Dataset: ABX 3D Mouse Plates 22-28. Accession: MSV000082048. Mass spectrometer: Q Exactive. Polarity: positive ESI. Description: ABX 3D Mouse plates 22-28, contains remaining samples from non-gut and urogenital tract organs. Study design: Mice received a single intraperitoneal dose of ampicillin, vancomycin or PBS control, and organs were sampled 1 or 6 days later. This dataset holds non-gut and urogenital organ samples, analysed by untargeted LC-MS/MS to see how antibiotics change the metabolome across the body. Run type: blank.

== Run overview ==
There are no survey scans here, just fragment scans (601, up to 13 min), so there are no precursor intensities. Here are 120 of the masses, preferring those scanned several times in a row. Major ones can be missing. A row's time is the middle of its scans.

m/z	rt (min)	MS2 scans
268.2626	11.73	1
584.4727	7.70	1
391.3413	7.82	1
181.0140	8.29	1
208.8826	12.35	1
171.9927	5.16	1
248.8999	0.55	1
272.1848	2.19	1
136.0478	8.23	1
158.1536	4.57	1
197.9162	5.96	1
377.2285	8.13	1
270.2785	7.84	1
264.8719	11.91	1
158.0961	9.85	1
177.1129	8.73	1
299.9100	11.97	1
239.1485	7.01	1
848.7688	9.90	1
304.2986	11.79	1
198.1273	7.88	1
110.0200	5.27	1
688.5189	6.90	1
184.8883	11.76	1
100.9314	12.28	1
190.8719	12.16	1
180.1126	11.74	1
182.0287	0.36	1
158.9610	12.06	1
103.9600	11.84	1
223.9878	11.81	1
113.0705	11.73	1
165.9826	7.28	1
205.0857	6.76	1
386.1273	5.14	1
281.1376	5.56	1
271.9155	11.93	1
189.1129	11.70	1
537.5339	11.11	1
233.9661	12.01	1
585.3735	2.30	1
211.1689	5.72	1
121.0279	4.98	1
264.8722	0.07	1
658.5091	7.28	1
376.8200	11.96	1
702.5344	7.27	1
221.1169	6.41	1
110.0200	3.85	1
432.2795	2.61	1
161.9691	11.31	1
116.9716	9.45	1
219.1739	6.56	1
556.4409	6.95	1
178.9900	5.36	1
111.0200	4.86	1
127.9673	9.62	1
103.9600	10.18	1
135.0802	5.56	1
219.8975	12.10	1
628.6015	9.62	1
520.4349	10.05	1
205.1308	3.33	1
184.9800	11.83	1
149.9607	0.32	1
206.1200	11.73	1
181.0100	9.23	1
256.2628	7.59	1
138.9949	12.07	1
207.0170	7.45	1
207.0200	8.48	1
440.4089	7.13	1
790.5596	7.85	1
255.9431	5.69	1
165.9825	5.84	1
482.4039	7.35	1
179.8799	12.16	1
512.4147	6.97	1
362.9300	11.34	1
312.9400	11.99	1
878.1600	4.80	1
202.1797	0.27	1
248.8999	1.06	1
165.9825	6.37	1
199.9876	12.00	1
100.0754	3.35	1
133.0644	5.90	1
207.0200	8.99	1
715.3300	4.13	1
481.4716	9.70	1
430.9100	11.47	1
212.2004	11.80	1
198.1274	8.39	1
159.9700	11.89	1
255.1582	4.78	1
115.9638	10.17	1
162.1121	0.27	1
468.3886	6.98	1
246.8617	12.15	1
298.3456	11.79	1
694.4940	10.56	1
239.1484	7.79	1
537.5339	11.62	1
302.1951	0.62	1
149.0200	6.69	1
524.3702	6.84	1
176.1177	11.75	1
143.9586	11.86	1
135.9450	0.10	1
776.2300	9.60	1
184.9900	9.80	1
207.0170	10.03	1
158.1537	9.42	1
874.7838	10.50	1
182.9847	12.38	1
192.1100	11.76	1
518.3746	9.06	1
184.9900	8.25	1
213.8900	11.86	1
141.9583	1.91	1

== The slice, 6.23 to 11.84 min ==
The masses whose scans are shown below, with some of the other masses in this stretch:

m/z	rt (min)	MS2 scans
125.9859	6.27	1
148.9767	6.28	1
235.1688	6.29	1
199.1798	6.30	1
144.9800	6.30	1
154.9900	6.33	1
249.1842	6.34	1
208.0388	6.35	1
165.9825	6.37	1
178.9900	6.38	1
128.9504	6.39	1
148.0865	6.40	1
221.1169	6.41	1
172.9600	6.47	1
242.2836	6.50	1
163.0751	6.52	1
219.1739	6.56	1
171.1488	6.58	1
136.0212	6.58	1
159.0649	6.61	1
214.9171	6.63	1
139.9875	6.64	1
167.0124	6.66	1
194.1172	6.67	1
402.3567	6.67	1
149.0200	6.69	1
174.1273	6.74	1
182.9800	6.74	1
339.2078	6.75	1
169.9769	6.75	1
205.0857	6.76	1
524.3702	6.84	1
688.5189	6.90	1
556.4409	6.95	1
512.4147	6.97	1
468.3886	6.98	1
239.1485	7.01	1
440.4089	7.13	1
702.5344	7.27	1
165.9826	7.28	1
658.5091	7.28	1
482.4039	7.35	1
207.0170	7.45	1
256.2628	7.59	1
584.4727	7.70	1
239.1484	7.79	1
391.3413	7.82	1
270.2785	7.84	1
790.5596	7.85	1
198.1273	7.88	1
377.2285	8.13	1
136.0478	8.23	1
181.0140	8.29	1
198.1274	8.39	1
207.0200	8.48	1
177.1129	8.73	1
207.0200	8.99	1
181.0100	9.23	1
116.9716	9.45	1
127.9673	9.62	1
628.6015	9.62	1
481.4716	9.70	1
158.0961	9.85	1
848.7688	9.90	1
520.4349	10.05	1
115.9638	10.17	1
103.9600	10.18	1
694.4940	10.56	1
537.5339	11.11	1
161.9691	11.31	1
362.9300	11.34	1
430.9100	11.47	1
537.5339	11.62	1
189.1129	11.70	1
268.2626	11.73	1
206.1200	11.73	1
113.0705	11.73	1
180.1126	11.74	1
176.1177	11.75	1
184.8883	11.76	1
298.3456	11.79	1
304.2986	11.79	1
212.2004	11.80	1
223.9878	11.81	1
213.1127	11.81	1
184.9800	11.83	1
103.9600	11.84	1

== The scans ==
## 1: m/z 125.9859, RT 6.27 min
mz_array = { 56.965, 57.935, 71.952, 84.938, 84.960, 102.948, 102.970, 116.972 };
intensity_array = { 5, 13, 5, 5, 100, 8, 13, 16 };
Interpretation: Likely inorganic or metal-containing ion. (p = 0.80)

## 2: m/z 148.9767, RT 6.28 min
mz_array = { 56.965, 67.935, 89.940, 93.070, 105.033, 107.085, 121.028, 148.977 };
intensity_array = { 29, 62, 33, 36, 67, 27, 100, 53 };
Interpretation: Reads as iron adduct ion (FeC2H7NO3+). A better scan would help confirm this. (p = 0.94)

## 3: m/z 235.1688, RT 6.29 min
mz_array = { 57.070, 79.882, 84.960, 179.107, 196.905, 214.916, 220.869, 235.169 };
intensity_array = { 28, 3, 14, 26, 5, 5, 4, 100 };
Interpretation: [M+H]+ of C15H22O2; best candidate, uncertain: 3,5-Ditert-butyl-4-hydroxybenzaldehyde, CC(C)(C)c1cc(C=O)cc(C(C)(C)C)c1O. (p = 0.61).
Possible structures for C15H22O2 [M+H]+ (probability):
- 3,5-Ditert-butyl-4-hydroxybenzaldehyde, CC(C)(C)c1cc(C=O)cc(C(C)(C)C)c1O 0.61
- 3,5-Di-tert-butylsalicylaldehyde, CC(C)(C)c1cc(C=O)c(O)c(C(C)(C)C)c1 0.09
- not listed 0.30
Peaks:
- m/z 57.070 C4H9+
- m/z 179.107 C11H15O2+ (C4H8 lost)
- m/z 235.169 C15H23O2+ precursor

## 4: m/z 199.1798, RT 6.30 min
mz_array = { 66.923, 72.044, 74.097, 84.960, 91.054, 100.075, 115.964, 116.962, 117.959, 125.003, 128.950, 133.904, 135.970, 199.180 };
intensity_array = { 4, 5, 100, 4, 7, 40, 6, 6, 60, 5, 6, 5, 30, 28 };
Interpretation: Likely formula C11H22N2O ([M+H]+, ion C11H23N2O+). (p = 0.75). Likely class: Organic carbonic acids and derivatives.
Possible structures for C11H22N2O [M+H]+ (probability):
- 3-cyclohexyl-1,1-diethylurea, CCN(CC)C(=O)NC1CCCCC1 0.49
- not listed 0.51
Peaks:
- m/z 72.044 C3H6NO+
- m/z 74.097 C4H12N+
- m/z 91.054 C7H7+
- m/z 100.075 C5H10NO+ (C6H13N lost)
- m/z 199.180 C11H23N2O+ precursor

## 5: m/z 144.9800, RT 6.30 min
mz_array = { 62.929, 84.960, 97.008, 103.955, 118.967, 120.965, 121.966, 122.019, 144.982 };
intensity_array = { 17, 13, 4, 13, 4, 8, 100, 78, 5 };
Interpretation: Likely inorganic or metal-containing ion. (p = 0.80)

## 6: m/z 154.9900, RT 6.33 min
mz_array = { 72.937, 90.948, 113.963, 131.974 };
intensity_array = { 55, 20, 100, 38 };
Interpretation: Likely inorganic or metal-containing ion. (p = 0.80)

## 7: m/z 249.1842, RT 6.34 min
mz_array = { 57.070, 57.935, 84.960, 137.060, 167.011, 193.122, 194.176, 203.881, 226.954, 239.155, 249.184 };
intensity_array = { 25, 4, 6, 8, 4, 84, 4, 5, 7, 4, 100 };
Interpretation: [M+H]+ of C16H24O2; best candidate, uncertain: 3',5'-Bis(tert-butyl)-4'-hydroxyacetophenone, CC(=O)c1cc(C(C)(C)C)c(O)c(C(C)(C)C)c1. A better scan would help confirm this. (p = 0.53).
Possible structures for C16H24O2 [M+H]+ (probability):
- 3',5'-Bis(tert-butyl)-4'-hydroxyacetophenone, CC(=O)c1cc(C(C)(C)C)c(O)c(C(C)(C)C)c1 0.53
- not listed 0.47
Peaks:
- m/z 57.070 C4H9+
- m/z 137.060 C8H9O2+
- m/z 193.122 C12H17O2+ (C4H8 lost)
- m/z 249.184 C16H25O2+ precursor

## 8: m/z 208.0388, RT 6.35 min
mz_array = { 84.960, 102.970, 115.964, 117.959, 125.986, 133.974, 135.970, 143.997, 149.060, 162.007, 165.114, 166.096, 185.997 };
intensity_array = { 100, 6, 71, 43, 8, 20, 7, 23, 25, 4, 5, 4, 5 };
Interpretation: Likely inorganic or metal-containing ion. (p = 0.80)

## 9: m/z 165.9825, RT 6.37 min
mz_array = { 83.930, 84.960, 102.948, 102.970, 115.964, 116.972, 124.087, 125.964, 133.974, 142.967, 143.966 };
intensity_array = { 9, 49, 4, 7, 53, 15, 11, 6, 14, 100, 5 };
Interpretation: Likely inorganic or metal-containing ion. (p = 0.80)

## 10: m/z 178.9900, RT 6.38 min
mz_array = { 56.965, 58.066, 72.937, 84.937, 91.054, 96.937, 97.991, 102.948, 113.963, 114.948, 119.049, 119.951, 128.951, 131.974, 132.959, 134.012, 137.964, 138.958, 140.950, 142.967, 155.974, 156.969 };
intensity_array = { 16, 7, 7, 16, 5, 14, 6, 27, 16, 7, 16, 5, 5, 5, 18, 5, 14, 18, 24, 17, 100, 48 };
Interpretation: Likely inorganic or metal-containing ion. (p = 0.80)

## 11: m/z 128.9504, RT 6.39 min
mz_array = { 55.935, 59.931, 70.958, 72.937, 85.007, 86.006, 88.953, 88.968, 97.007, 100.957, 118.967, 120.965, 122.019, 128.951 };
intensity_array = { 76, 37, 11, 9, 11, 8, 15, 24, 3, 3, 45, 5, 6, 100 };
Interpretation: Likely inorganic or metal-containing ion. (p = 0.80)

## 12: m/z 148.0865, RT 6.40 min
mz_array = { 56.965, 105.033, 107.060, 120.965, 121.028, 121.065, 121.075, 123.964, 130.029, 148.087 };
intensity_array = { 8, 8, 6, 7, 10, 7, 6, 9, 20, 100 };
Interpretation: Tentative composition C8H10N3+.

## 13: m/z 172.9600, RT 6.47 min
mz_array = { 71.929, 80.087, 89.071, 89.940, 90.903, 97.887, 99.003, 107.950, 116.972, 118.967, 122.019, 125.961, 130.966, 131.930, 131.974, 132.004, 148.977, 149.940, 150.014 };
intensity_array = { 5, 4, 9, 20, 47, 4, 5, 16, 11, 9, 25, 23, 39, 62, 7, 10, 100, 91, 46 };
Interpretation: Likely inorganic or metal-containing ion. (p = 0.80)

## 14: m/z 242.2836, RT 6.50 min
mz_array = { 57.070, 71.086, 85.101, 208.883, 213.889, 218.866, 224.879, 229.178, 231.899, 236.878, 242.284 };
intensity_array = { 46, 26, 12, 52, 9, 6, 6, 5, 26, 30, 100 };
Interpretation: Composition C16H36N+; not identified further.

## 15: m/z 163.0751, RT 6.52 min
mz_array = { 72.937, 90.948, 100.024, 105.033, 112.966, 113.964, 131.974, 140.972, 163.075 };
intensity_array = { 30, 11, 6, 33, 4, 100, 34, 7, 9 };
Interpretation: Composition C10H11O2+; not identified further. Much of the strong signal is not assigned to this ion.

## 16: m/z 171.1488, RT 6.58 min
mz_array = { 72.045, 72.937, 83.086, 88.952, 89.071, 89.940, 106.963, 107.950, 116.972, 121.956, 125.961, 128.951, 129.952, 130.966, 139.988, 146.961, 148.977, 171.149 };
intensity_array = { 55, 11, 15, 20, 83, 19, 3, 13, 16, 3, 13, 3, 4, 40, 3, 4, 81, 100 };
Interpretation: [M+H]+ of C9H18N2O; best candidate, uncertain: 3-Cyclohexyl-1,1-dimethylurea, CN(C)C(=O)NC1CCCCC1.

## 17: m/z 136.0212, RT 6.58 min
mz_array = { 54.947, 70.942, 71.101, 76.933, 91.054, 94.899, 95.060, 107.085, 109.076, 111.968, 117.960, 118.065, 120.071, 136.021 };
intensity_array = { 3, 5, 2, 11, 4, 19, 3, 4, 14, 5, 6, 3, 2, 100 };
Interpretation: Likely inorganic or metal-containing ion. A better scan would help confirm this. (p = 0.78)

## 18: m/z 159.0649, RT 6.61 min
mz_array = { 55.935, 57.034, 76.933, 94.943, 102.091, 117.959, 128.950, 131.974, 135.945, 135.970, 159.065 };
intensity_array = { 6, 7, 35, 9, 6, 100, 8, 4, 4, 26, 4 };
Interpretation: Likely inorganic or metal-containing ion. (p = 0.80)

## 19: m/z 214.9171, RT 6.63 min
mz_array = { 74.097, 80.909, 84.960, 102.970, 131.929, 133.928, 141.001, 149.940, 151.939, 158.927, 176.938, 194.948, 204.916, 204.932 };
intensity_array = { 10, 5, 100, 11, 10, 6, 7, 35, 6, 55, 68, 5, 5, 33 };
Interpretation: Likely inorganic or metal-containing ion. (p = 0.80)

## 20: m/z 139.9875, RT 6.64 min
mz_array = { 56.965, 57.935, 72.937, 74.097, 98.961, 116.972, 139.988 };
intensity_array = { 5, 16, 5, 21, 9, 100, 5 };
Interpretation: Likely inorganic or metal-containing ion. A better scan would help confirm this. (p = 0.78)

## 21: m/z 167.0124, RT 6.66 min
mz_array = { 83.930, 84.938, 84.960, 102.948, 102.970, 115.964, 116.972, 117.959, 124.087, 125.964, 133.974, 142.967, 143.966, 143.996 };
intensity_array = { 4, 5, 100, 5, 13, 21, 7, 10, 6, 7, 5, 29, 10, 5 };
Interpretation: Likely inorganic or metal-containing ion. (p = 0.80)

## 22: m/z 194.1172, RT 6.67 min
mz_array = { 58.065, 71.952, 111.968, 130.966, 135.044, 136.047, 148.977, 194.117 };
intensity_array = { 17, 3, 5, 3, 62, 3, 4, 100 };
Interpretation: Likely formula C11H16NO2 ([M]+, ion C11H16NO2+). (p = 0.79).
Possible structures for C11H16NO2 [M]+ (probability):
- (4-carboxyphenyl)methyl-trimethylazanium, C[N+](C)(C)Cc1ccc(C(=O)O)cc1 0.48
- (3-carboxyphenyl)methyl-trimethylazanium, C[N+](C)(C)Cc1cccc(C(=O)O)c1 0.03
- not listed 0.49
Peaks:
- m/z 58.065 C3H8N+
- m/z 135.044 C8H7O2+ (C3H9N lost)
- m/z 194.117 C11H16NO2+ precursor

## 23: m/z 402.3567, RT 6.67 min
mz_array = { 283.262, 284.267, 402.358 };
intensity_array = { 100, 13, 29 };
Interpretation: Tentative composition C23H48NO4+. (p = 0.76).
Peaks:
- m/z 283.262 C18H35O2+
- m/z 402.358 C23H48NO4+ precursor

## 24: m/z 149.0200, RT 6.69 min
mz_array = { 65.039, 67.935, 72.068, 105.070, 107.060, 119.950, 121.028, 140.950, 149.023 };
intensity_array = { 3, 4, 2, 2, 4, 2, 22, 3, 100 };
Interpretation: Likely inorganic or metal-containing ion. A better scan would help confirm this. (p = 0.75)

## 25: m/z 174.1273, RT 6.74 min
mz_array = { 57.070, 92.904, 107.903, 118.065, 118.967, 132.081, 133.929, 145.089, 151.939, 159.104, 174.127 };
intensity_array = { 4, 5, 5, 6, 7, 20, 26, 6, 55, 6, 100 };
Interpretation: Composition C12H16N+; not identified further.

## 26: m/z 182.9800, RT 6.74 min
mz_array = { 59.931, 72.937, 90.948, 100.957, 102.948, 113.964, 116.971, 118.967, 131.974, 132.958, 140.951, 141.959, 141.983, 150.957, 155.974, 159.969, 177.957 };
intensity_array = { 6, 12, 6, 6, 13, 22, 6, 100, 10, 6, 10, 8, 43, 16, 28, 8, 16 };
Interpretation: Likely inorganic or metal-containing ion. (p = 0.80)

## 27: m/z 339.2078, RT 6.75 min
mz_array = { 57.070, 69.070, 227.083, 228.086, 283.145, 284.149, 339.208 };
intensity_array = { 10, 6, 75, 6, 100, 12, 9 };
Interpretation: Precursor loses C4H8 to 283.145. Tentative formulas, best first: C19H32O3P+ 0.38; C24H28Na+ 0.13; C20H32ClO2+ 0.08. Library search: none.

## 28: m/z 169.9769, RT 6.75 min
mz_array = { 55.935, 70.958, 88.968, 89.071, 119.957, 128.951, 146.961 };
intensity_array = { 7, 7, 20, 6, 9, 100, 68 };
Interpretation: Likely inorganic or metal-containing ion. (p = 0.80)

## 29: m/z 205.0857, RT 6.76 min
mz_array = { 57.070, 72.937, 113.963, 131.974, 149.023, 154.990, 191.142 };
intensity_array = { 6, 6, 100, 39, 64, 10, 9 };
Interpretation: Composition C12H13O3+; not identified further. Much of the strong signal is not assigned to this ion.

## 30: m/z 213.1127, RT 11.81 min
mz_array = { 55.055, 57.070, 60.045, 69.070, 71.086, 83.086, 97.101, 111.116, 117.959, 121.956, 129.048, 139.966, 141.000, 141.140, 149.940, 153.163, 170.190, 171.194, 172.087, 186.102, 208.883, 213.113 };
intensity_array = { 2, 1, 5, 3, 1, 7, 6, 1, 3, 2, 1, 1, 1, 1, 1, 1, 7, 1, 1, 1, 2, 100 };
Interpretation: Likely inorganic or metal-containing ion. A better scan would help confirm this. (p = 0.77)

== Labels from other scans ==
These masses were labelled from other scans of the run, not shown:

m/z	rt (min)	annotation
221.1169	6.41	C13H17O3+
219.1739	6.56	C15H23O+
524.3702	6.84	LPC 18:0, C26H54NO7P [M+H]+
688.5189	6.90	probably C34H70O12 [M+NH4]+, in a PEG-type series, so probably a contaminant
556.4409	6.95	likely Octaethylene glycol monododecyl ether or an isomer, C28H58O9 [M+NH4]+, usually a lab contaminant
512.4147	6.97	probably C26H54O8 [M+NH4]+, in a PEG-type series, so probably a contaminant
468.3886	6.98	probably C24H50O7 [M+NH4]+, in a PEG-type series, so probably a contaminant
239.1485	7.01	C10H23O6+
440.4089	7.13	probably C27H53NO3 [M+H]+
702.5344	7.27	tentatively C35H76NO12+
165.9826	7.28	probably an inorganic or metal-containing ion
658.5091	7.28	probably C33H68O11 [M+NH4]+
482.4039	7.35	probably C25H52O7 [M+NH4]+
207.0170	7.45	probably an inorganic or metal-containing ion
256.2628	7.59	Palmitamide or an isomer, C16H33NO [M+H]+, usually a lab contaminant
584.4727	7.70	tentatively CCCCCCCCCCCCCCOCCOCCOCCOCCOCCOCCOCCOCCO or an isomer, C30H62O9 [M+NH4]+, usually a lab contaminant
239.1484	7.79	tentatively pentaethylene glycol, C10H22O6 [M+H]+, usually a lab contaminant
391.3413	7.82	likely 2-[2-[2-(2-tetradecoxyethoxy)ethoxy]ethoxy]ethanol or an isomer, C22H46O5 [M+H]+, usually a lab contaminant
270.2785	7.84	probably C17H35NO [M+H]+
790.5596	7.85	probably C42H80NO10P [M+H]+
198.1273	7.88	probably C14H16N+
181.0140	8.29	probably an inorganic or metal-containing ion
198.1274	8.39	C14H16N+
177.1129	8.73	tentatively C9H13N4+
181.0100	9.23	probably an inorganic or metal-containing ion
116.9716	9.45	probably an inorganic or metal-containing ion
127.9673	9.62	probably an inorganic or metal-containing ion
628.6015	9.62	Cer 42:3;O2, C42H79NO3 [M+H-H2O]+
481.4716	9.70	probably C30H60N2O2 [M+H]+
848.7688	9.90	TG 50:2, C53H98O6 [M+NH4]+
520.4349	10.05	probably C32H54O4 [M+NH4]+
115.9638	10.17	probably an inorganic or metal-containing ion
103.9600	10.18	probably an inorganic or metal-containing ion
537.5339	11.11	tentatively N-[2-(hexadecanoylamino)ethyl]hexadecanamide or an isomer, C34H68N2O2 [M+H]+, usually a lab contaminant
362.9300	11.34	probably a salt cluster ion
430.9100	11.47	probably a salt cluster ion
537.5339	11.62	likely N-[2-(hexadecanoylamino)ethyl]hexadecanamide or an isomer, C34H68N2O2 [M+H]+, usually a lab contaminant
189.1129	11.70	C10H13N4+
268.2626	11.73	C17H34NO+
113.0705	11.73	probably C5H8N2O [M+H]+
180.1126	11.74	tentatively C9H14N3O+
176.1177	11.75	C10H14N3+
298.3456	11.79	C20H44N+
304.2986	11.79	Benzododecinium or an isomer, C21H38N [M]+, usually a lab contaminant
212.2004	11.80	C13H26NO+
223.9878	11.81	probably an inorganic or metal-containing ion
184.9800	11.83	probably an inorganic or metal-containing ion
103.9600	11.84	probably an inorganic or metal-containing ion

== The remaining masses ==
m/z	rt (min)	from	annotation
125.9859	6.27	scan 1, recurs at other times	probably an inorganic or metal-containing ion (perhaps background, or a peak's tail)
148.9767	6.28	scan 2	probably an iron adduct ion
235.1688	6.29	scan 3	tentatively 3,5-Ditert-butyl-4-hydroxybenzaldehyde, C15H22O2 [M+H]+, usually a lab contaminant
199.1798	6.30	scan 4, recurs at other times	probably C11H22N2O [M+H]+ (perhaps background, or a peak's tail)
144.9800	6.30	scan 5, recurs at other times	probably an inorganic or metal-containing ion (perhaps background, or a peak's tail)
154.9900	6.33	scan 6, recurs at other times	probably an inorganic or metal-containing ion (perhaps background, or a peak's tail)
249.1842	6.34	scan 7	tentatively 3',5'-Bis(tert-butyl)-4'-hydroxyacetophenone, C16H24O2 [M+H]+, usually a lab contaminant
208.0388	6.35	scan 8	probably an inorganic or metal-containing ion
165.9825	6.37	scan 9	probably an inorganic or metal-containing ion
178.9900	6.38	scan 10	probably an inorganic or metal-containing ion
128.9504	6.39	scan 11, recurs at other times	probably an inorganic or metal-containing ion (perhaps background, or a peak's tail)
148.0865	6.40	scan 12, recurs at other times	tentatively C8H10N3+ (perhaps background, or a peak's tail)
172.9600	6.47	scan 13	probably an inorganic or metal-containing ion
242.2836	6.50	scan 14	probably C16H36N+
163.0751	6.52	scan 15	probably C10H11O2+ (the spectrum may be mixed)
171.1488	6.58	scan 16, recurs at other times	tentatively 3-Cyclohexyl-1,1-dimethylurea, C9H18N2O [M+H]+ (perhaps background, or a peak's tail)
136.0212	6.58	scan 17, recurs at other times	probably an inorganic or metal-containing ion (perhaps background, or a peak's tail)
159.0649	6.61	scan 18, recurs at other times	probably an inorganic or metal-containing ion (perhaps background, or a peak's tail)
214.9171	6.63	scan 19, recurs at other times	probably an inorganic or metal-containing ion (perhaps background, or a peak's tail)
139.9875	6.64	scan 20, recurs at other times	probably an inorganic or metal-containing ion (perhaps background, or a peak's tail)
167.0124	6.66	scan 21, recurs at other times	probably an inorganic or metal-containing ion (perhaps background, or a peak's tail)
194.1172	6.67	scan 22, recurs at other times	probably C11H16NO2 [M]+ (perhaps background, or a peak's tail)
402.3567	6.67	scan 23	tentatively C23H48NO4+
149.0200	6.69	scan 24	probably an inorganic or metal-containing ion
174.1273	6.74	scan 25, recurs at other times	probably C12H16N+ (perhaps background, or a peak's tail)
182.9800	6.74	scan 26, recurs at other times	probably an inorganic or metal-containing ion (perhaps background, or a peak's tail)
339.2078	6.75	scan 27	unassigned
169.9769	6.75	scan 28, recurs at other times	probably an inorganic or metal-containing ion (perhaps background, or a peak's tail)
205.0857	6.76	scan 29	probably C12H13O3+ (the spectrum may be mixed)
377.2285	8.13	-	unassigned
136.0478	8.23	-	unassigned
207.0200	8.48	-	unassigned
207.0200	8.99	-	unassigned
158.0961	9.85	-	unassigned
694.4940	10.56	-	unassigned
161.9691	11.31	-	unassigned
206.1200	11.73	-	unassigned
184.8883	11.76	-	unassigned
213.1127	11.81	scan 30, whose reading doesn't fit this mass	unassigned